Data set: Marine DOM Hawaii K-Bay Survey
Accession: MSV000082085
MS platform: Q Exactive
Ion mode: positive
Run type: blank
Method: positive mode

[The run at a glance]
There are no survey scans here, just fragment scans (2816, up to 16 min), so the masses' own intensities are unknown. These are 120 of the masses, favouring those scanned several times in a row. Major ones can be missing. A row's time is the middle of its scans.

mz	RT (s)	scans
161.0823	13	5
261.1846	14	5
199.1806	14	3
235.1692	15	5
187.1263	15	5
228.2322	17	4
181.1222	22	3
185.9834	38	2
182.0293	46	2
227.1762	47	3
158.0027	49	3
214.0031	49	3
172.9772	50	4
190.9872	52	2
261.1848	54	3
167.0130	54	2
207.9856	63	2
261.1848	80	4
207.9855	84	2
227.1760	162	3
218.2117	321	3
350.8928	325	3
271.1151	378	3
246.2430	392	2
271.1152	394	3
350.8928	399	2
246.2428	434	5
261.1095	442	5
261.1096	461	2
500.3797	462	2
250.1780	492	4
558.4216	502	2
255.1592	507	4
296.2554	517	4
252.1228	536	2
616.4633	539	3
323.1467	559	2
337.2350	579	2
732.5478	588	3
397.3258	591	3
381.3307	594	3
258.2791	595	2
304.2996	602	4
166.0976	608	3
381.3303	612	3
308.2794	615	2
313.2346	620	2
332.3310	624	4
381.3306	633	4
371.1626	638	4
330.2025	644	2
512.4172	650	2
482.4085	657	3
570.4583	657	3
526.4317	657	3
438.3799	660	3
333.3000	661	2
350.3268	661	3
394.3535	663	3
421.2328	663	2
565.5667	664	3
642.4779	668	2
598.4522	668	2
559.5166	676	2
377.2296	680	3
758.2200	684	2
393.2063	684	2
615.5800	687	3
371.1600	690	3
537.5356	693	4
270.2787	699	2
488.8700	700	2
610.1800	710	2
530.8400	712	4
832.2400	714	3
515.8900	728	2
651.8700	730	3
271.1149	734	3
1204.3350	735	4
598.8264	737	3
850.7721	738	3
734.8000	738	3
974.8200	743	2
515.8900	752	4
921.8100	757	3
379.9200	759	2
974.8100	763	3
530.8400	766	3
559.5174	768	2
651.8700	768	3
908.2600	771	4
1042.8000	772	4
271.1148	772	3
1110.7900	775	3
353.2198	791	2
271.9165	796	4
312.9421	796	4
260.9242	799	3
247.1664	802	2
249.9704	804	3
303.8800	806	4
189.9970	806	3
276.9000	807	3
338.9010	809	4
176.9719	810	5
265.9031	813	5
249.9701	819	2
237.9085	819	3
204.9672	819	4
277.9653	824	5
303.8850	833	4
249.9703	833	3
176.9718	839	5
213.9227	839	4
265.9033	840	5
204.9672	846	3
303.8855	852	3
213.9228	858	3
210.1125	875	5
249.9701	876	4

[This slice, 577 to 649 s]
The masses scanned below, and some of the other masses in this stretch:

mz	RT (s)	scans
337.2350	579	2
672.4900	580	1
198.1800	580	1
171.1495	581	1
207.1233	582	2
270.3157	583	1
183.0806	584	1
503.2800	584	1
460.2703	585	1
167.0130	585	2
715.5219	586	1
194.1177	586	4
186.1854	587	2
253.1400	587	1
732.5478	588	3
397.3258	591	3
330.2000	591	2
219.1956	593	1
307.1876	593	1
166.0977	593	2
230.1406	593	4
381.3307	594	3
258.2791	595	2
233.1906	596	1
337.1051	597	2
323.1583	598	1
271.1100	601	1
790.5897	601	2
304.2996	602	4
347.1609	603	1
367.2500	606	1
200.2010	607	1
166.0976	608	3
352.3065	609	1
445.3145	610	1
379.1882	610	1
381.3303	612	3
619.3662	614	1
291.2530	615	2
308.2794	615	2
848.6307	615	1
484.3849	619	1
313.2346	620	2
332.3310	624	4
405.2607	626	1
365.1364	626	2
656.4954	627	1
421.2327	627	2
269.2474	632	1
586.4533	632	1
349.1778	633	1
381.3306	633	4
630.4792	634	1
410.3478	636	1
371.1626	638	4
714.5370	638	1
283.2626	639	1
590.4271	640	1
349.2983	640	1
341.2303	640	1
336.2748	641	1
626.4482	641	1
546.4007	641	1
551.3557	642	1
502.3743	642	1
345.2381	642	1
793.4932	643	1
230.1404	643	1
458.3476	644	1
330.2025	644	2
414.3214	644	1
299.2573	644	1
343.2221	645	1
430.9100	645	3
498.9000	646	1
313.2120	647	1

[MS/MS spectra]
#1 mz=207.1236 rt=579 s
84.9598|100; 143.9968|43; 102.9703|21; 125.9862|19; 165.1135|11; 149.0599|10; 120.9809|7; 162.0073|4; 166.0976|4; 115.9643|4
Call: Composition C10H15N4O+; not identified further. Another ion of the same compound would help confirm this. Much of the strong signal is not assigned to this ion.

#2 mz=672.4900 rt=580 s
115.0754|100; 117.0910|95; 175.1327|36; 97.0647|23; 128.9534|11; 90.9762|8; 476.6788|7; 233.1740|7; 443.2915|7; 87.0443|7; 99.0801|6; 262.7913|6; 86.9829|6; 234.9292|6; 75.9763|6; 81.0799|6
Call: Likely formula C33H66O12 ([M+NH4]+, ion C33H70NO12+).
Candidates for C33H66O12 [M+NH4]+, with the chance of each:
- CC(O)COC(C)COC(C)COC(C)COC(C)COC(C)COC(C)COC(C)COC(C)COC(C)COCC1CO1 (in silico) (13%)
- none of these (87%)
Assigned peaks:
- 233.1740 C12H25O4+
- 175.1327 C9H19O3+
- 117.0910 C6H13O2+
- 115.0754 C6H11O2+
- 99.0801 C6H11O+
- 97.0647 C6H9O+
- 87.0443 C4H7O2+

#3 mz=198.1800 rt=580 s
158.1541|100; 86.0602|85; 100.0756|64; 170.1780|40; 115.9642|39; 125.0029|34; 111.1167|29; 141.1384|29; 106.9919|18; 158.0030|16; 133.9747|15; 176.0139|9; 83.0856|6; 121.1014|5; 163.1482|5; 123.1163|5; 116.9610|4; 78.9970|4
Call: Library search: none. Formula: undetermined.

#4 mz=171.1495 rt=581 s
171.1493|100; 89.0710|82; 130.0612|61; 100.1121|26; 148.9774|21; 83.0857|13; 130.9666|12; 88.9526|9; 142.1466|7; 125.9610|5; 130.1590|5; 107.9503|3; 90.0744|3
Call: Likely formula C9H18N2O ([M+H]+, ion C9H19N2O+).
Candidates for C9H18N2O [M+H]+, with the chance of each:
- 2-amino-N-cyclohexylpropanamide, CC(N)C(=O)NC1CCCCC1 (25%)
- 1-Cyclohexyl-3-ethylurea, CCNC(=O)NC1CCCCC1 (12%)
- none of these (63%)
Assigned peaks:
- 171.1493 C9H19N2O+ (precursor)
- 100.1121 C6H14N+ (loss of C3H5NO)
- 89.0710 C3H9N2O+ (loss of C6H10)
- 83.0857 C6H11+ (loss of C3H8N2O)

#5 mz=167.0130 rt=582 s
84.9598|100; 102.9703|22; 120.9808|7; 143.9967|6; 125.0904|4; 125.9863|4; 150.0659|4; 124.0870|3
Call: Reads as inorganic or metal-containing ion.

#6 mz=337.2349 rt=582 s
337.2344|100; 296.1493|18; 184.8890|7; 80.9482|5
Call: Ion formula probably C18H34NaO4+. A better scan would help confirm this.

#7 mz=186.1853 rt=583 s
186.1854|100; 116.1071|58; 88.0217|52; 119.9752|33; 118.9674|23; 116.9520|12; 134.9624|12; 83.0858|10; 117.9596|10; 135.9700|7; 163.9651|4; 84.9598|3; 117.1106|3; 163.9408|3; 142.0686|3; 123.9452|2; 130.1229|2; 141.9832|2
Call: Likely formula C11H23NO ([M+H]+, ion C11H24NO+).

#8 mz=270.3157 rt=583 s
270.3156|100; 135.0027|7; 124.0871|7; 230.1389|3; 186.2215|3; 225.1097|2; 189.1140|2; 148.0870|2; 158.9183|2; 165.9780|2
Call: Ion formula probably C18H40N+.

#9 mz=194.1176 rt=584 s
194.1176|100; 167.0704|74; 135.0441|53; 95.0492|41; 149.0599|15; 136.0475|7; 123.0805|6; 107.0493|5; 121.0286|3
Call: Composition C11H16NO2+; not identified further.
Assigned peaks:
- 194.1176 C11H16NO2+ (precursor)
- 149.0599 C9H9O2+ (loss of C2H7N)
- 135.0441 C8H7O2+ (loss of C3H9N)
- 123.0805 C8H11O+ (loss of C3H5NO)
- 121.0286 C7H5O2+ (loss of C4H11N)
- 107.0493 C7H7O+ (loss of C4H9NO)
- 95.0492 C6H7O+ (loss of C5H9NO)

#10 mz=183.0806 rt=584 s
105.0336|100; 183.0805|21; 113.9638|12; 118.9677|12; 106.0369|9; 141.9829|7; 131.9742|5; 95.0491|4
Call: Likely formula C13H10O ([M+H]+, ion C13H11O+). A better scan would help confirm this.
Candidates for C13H10O [M+H]+, with the chance of each:
- Benzophenone, O=C(c1ccccc1)c1ccccc1 (35%)
- none of these (65%)
Assigned peaks:
- 183.0805 C13H11O+ (precursor)
- 105.0336 C7H5O+ (loss of C6H6)
- 95.0491 C6H7O+ (loss of C7H4)

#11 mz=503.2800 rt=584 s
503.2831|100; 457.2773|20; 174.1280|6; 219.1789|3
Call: Ion formula probably C23H44NaO10+. Another ion of the same compound would help confirm this.
Assigned peaks:
- 503.2831 C23H44NaO10+ (precursor)
- 457.2773 C22H42NaO8+ (loss of CH2O2)

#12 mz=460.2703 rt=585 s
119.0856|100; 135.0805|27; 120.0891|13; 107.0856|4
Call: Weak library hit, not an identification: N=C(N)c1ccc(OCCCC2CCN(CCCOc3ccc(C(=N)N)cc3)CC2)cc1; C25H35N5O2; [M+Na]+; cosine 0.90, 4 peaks. Formula: undetermined.

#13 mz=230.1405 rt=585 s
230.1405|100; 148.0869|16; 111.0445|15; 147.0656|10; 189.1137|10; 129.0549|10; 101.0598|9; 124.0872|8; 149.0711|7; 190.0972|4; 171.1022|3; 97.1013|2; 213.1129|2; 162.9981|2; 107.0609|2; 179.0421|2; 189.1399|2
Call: Ion formula probably C12H16N5+.
Assigned peaks:
- 230.1405 C12H16N5+ (precursor)
- 213.1129 C12H13N4+ (loss of NH3)
- 189.1137 C10H13N4+ (loss of C2H3N)
- 148.0869 C8H10N3+ (loss of C4H6N2)
- 147.0656 C7H7N4+ (loss of C5H9N)
- 124.0872 C6H10N3+
- 107.0609 C6H7N2+
- 97.1013 C7H13+

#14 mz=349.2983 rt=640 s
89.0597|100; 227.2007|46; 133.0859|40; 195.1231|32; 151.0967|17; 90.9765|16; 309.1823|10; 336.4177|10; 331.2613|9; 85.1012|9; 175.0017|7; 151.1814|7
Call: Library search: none. Formula: undetermined.

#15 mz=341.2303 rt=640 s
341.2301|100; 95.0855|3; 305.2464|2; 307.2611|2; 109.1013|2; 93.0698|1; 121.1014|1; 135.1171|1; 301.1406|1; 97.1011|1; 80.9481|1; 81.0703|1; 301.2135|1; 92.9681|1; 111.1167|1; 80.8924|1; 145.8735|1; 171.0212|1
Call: Ion formula probably C17H34NaO5+.
Assigned peaks:
- 341.2301 C17H34NaO5+ (precursor)
- 135.1171 C10H15+
- 121.1014 C9H13+
- 111.1167 C8H15+
- 109.1013 C8H13+
- 97.1011 C7H13+
- 95.0855 C7H11+
- 93.0698 C7H9+
- 81.0703 C6H9+

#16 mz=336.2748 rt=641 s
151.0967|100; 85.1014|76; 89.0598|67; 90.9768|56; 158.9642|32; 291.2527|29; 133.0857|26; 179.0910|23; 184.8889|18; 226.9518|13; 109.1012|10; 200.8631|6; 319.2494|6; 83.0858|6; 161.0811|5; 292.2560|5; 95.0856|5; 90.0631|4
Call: Likely formula C17H34O5 ([M+NH4]+, ion C17H38NO5+).
Candidates for C17H34O5 [M+NH4]+, with the chance of each:
- CCCCCCCCCCOCCOCCOCCOC=O (in silico) (16%)
- none of these (84%)
Assigned peaks:
- 319.2494 C17H35O5+ (loss of NH3)
- 291.2527 C16H35O4+ (loss of CH3NO)
- 179.0910 C7H15O5+
- 161.0811 C7H13O4+
- 151.0967 C6H15O4+
- 109.1012 C8H13+
- 95.0856 C7H11+
- 85.1014 C6H13+
- 83.0858 C6H11+

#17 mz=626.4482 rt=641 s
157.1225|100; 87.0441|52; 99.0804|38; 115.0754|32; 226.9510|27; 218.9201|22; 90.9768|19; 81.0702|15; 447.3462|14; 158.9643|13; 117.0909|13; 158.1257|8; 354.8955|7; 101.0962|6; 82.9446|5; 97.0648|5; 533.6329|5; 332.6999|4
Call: Likely formula C31H60O11 ([M+NH4]+, ion C31H64NO11+).
Assigned peaks:
- 447.3462 C28H47O4+
- 157.1225 C9H17O2+
- 117.0909 C6H13O2+
- 115.0754 C6H11O2+
- 101.0962 C6H13O+
- 99.0804 C6H11O+
- 97.0648 C6H9O+
- 87.0441 C4H7O2+
- 81.0702 C6H9+

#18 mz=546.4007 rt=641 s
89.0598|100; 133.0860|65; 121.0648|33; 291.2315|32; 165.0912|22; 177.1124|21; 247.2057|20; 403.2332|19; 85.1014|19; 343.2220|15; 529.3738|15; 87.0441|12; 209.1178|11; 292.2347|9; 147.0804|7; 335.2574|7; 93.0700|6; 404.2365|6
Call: Tentatively CCCCCCCCCc1ccc(OCCOCCOCCOCCOCCOCCOCCO)cc1 or a related isomer (C29H52O8, [M+NH4]+). Likely class: Benzene and substituted derivatives.
Candidates for C29H52O8 [M+NH4]+, with the chance of each:
- CCCCCCCCCc1ccc(OCCOCCOCCOCCOCCOCCOCCO)cc1 (22%)
- CCCCCCC(C)(C)c1ccc(OCCOCCOCCOCCOCCOCCOCCO)cc1 (18%)
- none of these (60%)
Assigned peaks:
- 529.3738 C29H53O8+ (loss of NH3)
- 403.2332 C20H35O8+
- 291.2315 C19H31O2+
- 247.2057 C17H27O+
- 209.1178 C12H17O3+
- 165.0912 C10H13O2+
- 147.0804 C10H11O+
- 121.0648 C8H9O+
- 93.0700 C7H9+
- 87.0441 C4H7O2+
- 85.1014 C6H13+

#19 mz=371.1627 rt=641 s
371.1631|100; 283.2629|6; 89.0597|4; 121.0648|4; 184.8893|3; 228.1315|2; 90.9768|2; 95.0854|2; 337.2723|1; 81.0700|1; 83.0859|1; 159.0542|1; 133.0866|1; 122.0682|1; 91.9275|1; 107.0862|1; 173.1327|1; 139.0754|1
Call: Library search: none. Formula: undetermined.

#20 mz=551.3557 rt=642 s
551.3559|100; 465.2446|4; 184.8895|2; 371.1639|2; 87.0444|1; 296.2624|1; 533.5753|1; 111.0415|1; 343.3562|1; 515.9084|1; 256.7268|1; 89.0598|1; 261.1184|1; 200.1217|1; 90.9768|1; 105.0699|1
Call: Elutes with scan 18, and the two masses fit one molecule, C29H52O8, as [M+NH4]+ there and [M+Na]+ here. That would make the ion C29H52NaO8+.

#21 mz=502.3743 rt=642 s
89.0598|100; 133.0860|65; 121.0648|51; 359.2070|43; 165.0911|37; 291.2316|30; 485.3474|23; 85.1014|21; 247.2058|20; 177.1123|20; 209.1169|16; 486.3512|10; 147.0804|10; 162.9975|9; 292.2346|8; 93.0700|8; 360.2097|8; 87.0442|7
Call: Likely formula C27H48O7 ([M+NH4]+, ion C27H52NO7+). Likely class: Benzene and substituted derivatives.
Candidates for C27H48O7 [M+NH4]+, with the chance of each:
- CCCCCCC(C)(C)c1ccc(OCCOCCOCCOCCOCCOCCO)cc1 (21%)
- CCCCCCCCCc1ccc(OCCOCCOCCOCCOCCOCCO)cc1 (14%)
- none of these (65%)
Assigned peaks:
- 485.3474 C27H49O7+ (loss of NH3)
- 359.2070 C18H31O7+
- 247.2058 C17H27O+
- 209.1169 C12H17O3+
- 165.0911 C10H13O2+
- 147.0804 C10H11O+
- 121.0648 C8H9O+
- 93.0700 C7H9+
- 87.0442 C4H7O2+
- 85.1014 C6H13+

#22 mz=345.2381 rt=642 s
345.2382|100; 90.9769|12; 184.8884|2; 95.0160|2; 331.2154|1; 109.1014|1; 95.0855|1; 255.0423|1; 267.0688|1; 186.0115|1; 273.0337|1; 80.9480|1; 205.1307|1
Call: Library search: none. Formula: undetermined.

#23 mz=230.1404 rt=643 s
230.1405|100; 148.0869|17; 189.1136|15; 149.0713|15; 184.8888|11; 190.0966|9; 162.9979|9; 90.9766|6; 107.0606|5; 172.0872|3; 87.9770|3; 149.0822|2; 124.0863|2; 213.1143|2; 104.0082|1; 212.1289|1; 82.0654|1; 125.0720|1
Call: Ion formula probably C12H16N5+.

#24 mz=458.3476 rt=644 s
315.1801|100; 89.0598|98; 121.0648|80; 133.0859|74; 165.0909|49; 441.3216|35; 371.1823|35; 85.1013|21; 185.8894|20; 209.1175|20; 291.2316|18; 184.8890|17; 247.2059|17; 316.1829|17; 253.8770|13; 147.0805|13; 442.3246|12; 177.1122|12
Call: Likely formula C25H44O6 ([M+NH4]+, ion C25H48NO6+). Likely class: Benzene and substituted derivatives.
Candidates for C25H44O6 [M+NH4]+, with the chance of each:
- CCCCCCC(C)(C)c1ccc(OCCOCCOCCOCCOCCO)cc1 (28%)
- CCCCCCCCCc1ccc(OCCOCCOCCOCCOCCO)cc1 (14%)
- none of these (58%)
Assigned peaks:
- 441.3216 C25H45O6+ (loss of NH3)
- 315.1801 C16H27O6+
- 247.2059 C17H27O+
- 209.1175 C12H17O3+
- 165.0909 C10H13O2+
- 147.0805 C10H11O+
- 121.0648 C8H9O+
- 85.1013 C6H13+

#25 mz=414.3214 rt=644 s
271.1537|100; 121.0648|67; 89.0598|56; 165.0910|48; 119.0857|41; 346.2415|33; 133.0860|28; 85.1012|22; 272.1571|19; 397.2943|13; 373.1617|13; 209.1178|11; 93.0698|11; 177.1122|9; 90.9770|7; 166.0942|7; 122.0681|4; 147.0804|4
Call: Tentatively nonoxynol 4, CCCCCCCCCc1ccc(OCCOCCOCCOCCO)cc1 or a related isomer (C23H40O5, [M+NH4]+).
Assigned peaks:
- 397.2943 C23H41O5+ (loss of NH3)
- 271.1537 C14H23O5+
- 209.1178 C12H17O3+
- 165.0910 C10H13O2+
- 121.0648 C8H9O+
- 119.0857 C9H11+
- 93.0698 C7H9+
- 85.1012 C6H13+

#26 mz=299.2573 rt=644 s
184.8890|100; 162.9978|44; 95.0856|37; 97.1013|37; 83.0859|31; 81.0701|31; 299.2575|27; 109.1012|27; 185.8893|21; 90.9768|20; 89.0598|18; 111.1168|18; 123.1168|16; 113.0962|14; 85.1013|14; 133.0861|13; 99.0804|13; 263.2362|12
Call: Likely formula C18H34O3 ([M+H]+, ion C18H35O3+). A better scan would help confirm this.
Candidates for C18H34O3 [M+H]+, with the chance of each:
- FA 18:1+1O, CCCCCCCCC1OC1CCCCCCCC(=O)O (28%)
- 10-Oxooctadecanoic acid, CCCCCCCCC(=O)CCCCCCCCC(=O)O (4%)
- 12-Oxooctadecanoic acid, CCCCCCC(=O)CCCCCCCCCCC(=O)O (3%)
- none of these (65%)
Assigned peaks:
- 299.2575 C18H35O3+ (precursor)
- 263.2362 C18H31O+ (loss of 2 H2O)
- 123.1168 C9H15+
- 113.0962 C7H13O+
- 111.1168 C8H15+
- 109.1012 C8H13+
- 99.0804 C6H11O+
- 97.1013 C7H13+
- 95.0856 C7H11+
- 85.1013 C6H13+
- 83.0859 C6H11+
- 81.0701 C6H9+

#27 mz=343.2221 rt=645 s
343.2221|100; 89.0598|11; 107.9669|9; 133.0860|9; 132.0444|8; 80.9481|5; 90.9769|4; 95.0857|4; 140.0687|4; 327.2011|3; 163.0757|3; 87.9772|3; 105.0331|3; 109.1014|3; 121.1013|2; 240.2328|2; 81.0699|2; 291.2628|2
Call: Elutes with scan 26, and together they fit one molecule, C18H34O3, as [M+H]+ there and [M+2Na-H]+ here. Going by this scan only: Ion formula probably C17H31N2O5+.
Assigned peaks:
- 343.2221 C17H31N2O5+ (precursor)
- 240.2328 C15H30NO+
- 163.0757 C10H11O2+
- 132.0444 C8H6NO+
- 121.1013 C9H13+
- 109.1014 C8H13+
- 105.0331 C7H5O+
- 95.0857 C7H11+
- 81.0699 C6H9+

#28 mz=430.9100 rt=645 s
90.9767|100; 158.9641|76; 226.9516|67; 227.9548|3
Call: Reads as salt cluster ion.

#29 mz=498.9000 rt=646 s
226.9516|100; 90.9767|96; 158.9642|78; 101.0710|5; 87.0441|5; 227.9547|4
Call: Reads as salt cluster ion.

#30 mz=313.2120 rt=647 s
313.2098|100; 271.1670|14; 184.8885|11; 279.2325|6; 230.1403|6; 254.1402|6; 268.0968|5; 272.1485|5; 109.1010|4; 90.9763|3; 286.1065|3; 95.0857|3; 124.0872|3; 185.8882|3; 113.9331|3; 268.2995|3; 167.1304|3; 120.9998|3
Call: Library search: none. Formula: undetermined. Precursor loses C3H6 to 271.1670, C3H9N to 254.1402.

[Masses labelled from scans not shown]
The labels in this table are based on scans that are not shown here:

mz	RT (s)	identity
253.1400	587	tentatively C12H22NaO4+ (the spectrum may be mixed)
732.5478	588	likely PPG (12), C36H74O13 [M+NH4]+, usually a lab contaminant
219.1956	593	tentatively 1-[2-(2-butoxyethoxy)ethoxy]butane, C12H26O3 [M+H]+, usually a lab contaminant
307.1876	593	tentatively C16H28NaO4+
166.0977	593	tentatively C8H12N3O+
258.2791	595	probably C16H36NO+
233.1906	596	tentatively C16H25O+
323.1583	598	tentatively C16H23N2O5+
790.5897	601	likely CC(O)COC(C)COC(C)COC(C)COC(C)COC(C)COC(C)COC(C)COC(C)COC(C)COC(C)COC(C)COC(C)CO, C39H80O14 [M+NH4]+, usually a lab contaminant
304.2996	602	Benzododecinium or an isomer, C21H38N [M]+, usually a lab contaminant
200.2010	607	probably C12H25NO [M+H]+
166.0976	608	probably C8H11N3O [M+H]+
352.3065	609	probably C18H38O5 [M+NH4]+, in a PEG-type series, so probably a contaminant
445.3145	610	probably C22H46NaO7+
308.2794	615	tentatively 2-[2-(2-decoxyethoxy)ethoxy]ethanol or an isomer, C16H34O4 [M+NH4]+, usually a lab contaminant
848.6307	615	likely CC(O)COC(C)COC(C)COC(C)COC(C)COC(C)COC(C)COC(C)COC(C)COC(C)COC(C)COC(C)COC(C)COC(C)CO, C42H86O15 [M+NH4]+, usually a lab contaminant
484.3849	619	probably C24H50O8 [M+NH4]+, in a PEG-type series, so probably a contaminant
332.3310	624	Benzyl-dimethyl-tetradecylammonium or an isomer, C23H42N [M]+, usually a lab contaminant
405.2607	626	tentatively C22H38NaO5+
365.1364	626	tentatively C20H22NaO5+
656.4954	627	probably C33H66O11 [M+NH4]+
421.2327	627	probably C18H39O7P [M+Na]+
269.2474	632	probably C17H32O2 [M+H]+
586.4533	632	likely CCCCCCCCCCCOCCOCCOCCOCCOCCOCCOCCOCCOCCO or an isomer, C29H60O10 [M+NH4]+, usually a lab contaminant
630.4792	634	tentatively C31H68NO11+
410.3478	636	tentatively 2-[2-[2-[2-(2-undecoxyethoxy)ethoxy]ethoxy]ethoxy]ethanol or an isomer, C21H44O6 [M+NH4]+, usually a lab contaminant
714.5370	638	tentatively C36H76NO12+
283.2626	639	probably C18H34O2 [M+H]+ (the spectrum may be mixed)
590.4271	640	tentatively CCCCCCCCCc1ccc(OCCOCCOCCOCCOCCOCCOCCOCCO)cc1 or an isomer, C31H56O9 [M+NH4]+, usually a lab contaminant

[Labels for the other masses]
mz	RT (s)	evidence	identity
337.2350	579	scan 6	tentatively C18H34NaO4+
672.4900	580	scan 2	probably C33H66O12 [M+NH4]+
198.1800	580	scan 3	unassigned
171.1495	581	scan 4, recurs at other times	probably C9H18N2O [M+H]+ (perhaps background, or a peak's tail)
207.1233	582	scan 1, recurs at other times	probably C10H15N4O+ (the spectrum may be mixed) (perhaps background, or a peak's tail)
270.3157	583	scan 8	tentatively C18H40N+
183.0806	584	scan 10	probably C13H10O [M+H]+
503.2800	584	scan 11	tentatively C23H44NaO10+
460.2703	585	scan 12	unassigned
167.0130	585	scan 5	probably an inorganic or metal-containing ion
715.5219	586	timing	probably [M+H]+ of the molecule that gives 732.5478 (likely PPG (12)), usually a lab contaminant
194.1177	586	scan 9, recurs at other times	C11H16NO2+ (perhaps background, or a peak's tail)
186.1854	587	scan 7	probably C11H23NO [M+H]+
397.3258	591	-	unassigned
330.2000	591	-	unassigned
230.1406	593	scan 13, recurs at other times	tentatively C12H16N5+ (perhaps background, or a peak's tail)
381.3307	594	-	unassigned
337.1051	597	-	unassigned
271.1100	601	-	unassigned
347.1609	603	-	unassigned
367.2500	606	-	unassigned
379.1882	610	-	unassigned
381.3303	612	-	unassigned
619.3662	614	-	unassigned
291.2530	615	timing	probably [M+H]+ of the molecule that gives 308.2794 (tentatively 2-[2-(2-decoxyethoxy)ethoxy]ethanol or an isomer), usually a lab contaminant
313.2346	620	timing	probably [M+Na]+ of the molecule that gives 308.2794 (tentatively 2-[2-(2-decoxyethoxy)ethoxy]ethanol or an isomer), usually a lab contaminant
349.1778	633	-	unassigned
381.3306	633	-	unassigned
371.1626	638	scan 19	unassigned
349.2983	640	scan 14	unassigned
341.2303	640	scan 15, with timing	probably [M+Na]+ of the molecule that gives 336.2748 (C17H34O5)
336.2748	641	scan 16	probably C17H34O5 [M+NH4]+
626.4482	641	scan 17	probably C31H60O11 [M+NH4]+
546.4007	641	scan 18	tentatively CCCCCCCCCc1ccc(OCCOCCOCCOCCOCCOCCOCCO)cc1 or an isomer, C29H52O8 [M+NH4]+, usually a lab contaminant
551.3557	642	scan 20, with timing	probably [M+Na]+ of the molecule that gives 546.4007 (tentatively CCCCCCCCCc1ccc(OCCOCCOCCOCCOCCOCCOCCO)cc1 or an isomer), usually a lab contaminant
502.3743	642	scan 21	probably C27H48O7 [M+NH4]+, in a PEG-type series, so probably a contaminant
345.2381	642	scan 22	unassigned
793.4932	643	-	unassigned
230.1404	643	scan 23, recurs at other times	tentatively C12H16N5+ (perhaps background, or a peak's tail)
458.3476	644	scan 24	probably C25H44O6 [M+NH4]+, in a PEG-type series, so probably a contaminant
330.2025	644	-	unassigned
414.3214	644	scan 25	tentatively nonoxynol 4 or an isomer, C23H40O5 [M+NH4]+, usually a lab contaminant
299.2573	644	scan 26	probably C18H34O3 [M+H]+
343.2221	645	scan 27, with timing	tentatively C17H31N2O5+, though it may just be [M+2Na-H]+ of the molecule that gives 299.2573 (C18H34O3)
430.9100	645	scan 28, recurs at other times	probably a salt cluster ion (perhaps background, or a peak's tail)
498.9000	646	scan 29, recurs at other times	probably a salt cluster ion (perhaps background, or a peak's tail)
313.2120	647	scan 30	unassigned

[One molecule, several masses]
- At 588 s, 2 masses probably come from one molecule, likely PPG (12) (C36H74O13), usually a lab contaminant: 732.5478 [M+NH4]+ and 715.5219 [M+H]+.
- At 615 s, 3 masses probably come from one molecule, tentatively 2-[2-(2-decoxyethoxy)ethoxy]ethanol or an isomer (C16H34O4), usually a lab contaminant: 308.2794 [M+NH4]+, 291.2530 [M+H]+ and 313.2346 [M+Na]+.
- At 641 s, 2 masses probably come from one molecule, C17H34O5: 336.2748 [M+NH4]+ and 341.2303 [M+Na]+.
- At 641 s, 2 masses probably come from one molecule, tentatively CCCCCCCCCc1ccc(OCCOCCOCCOCCOCCOCCOCCO)cc1 or an isomer (C29H52O8), usually a lab contaminant: 546.4007 [M+NH4]+ and 551.3557 [M+Na]+.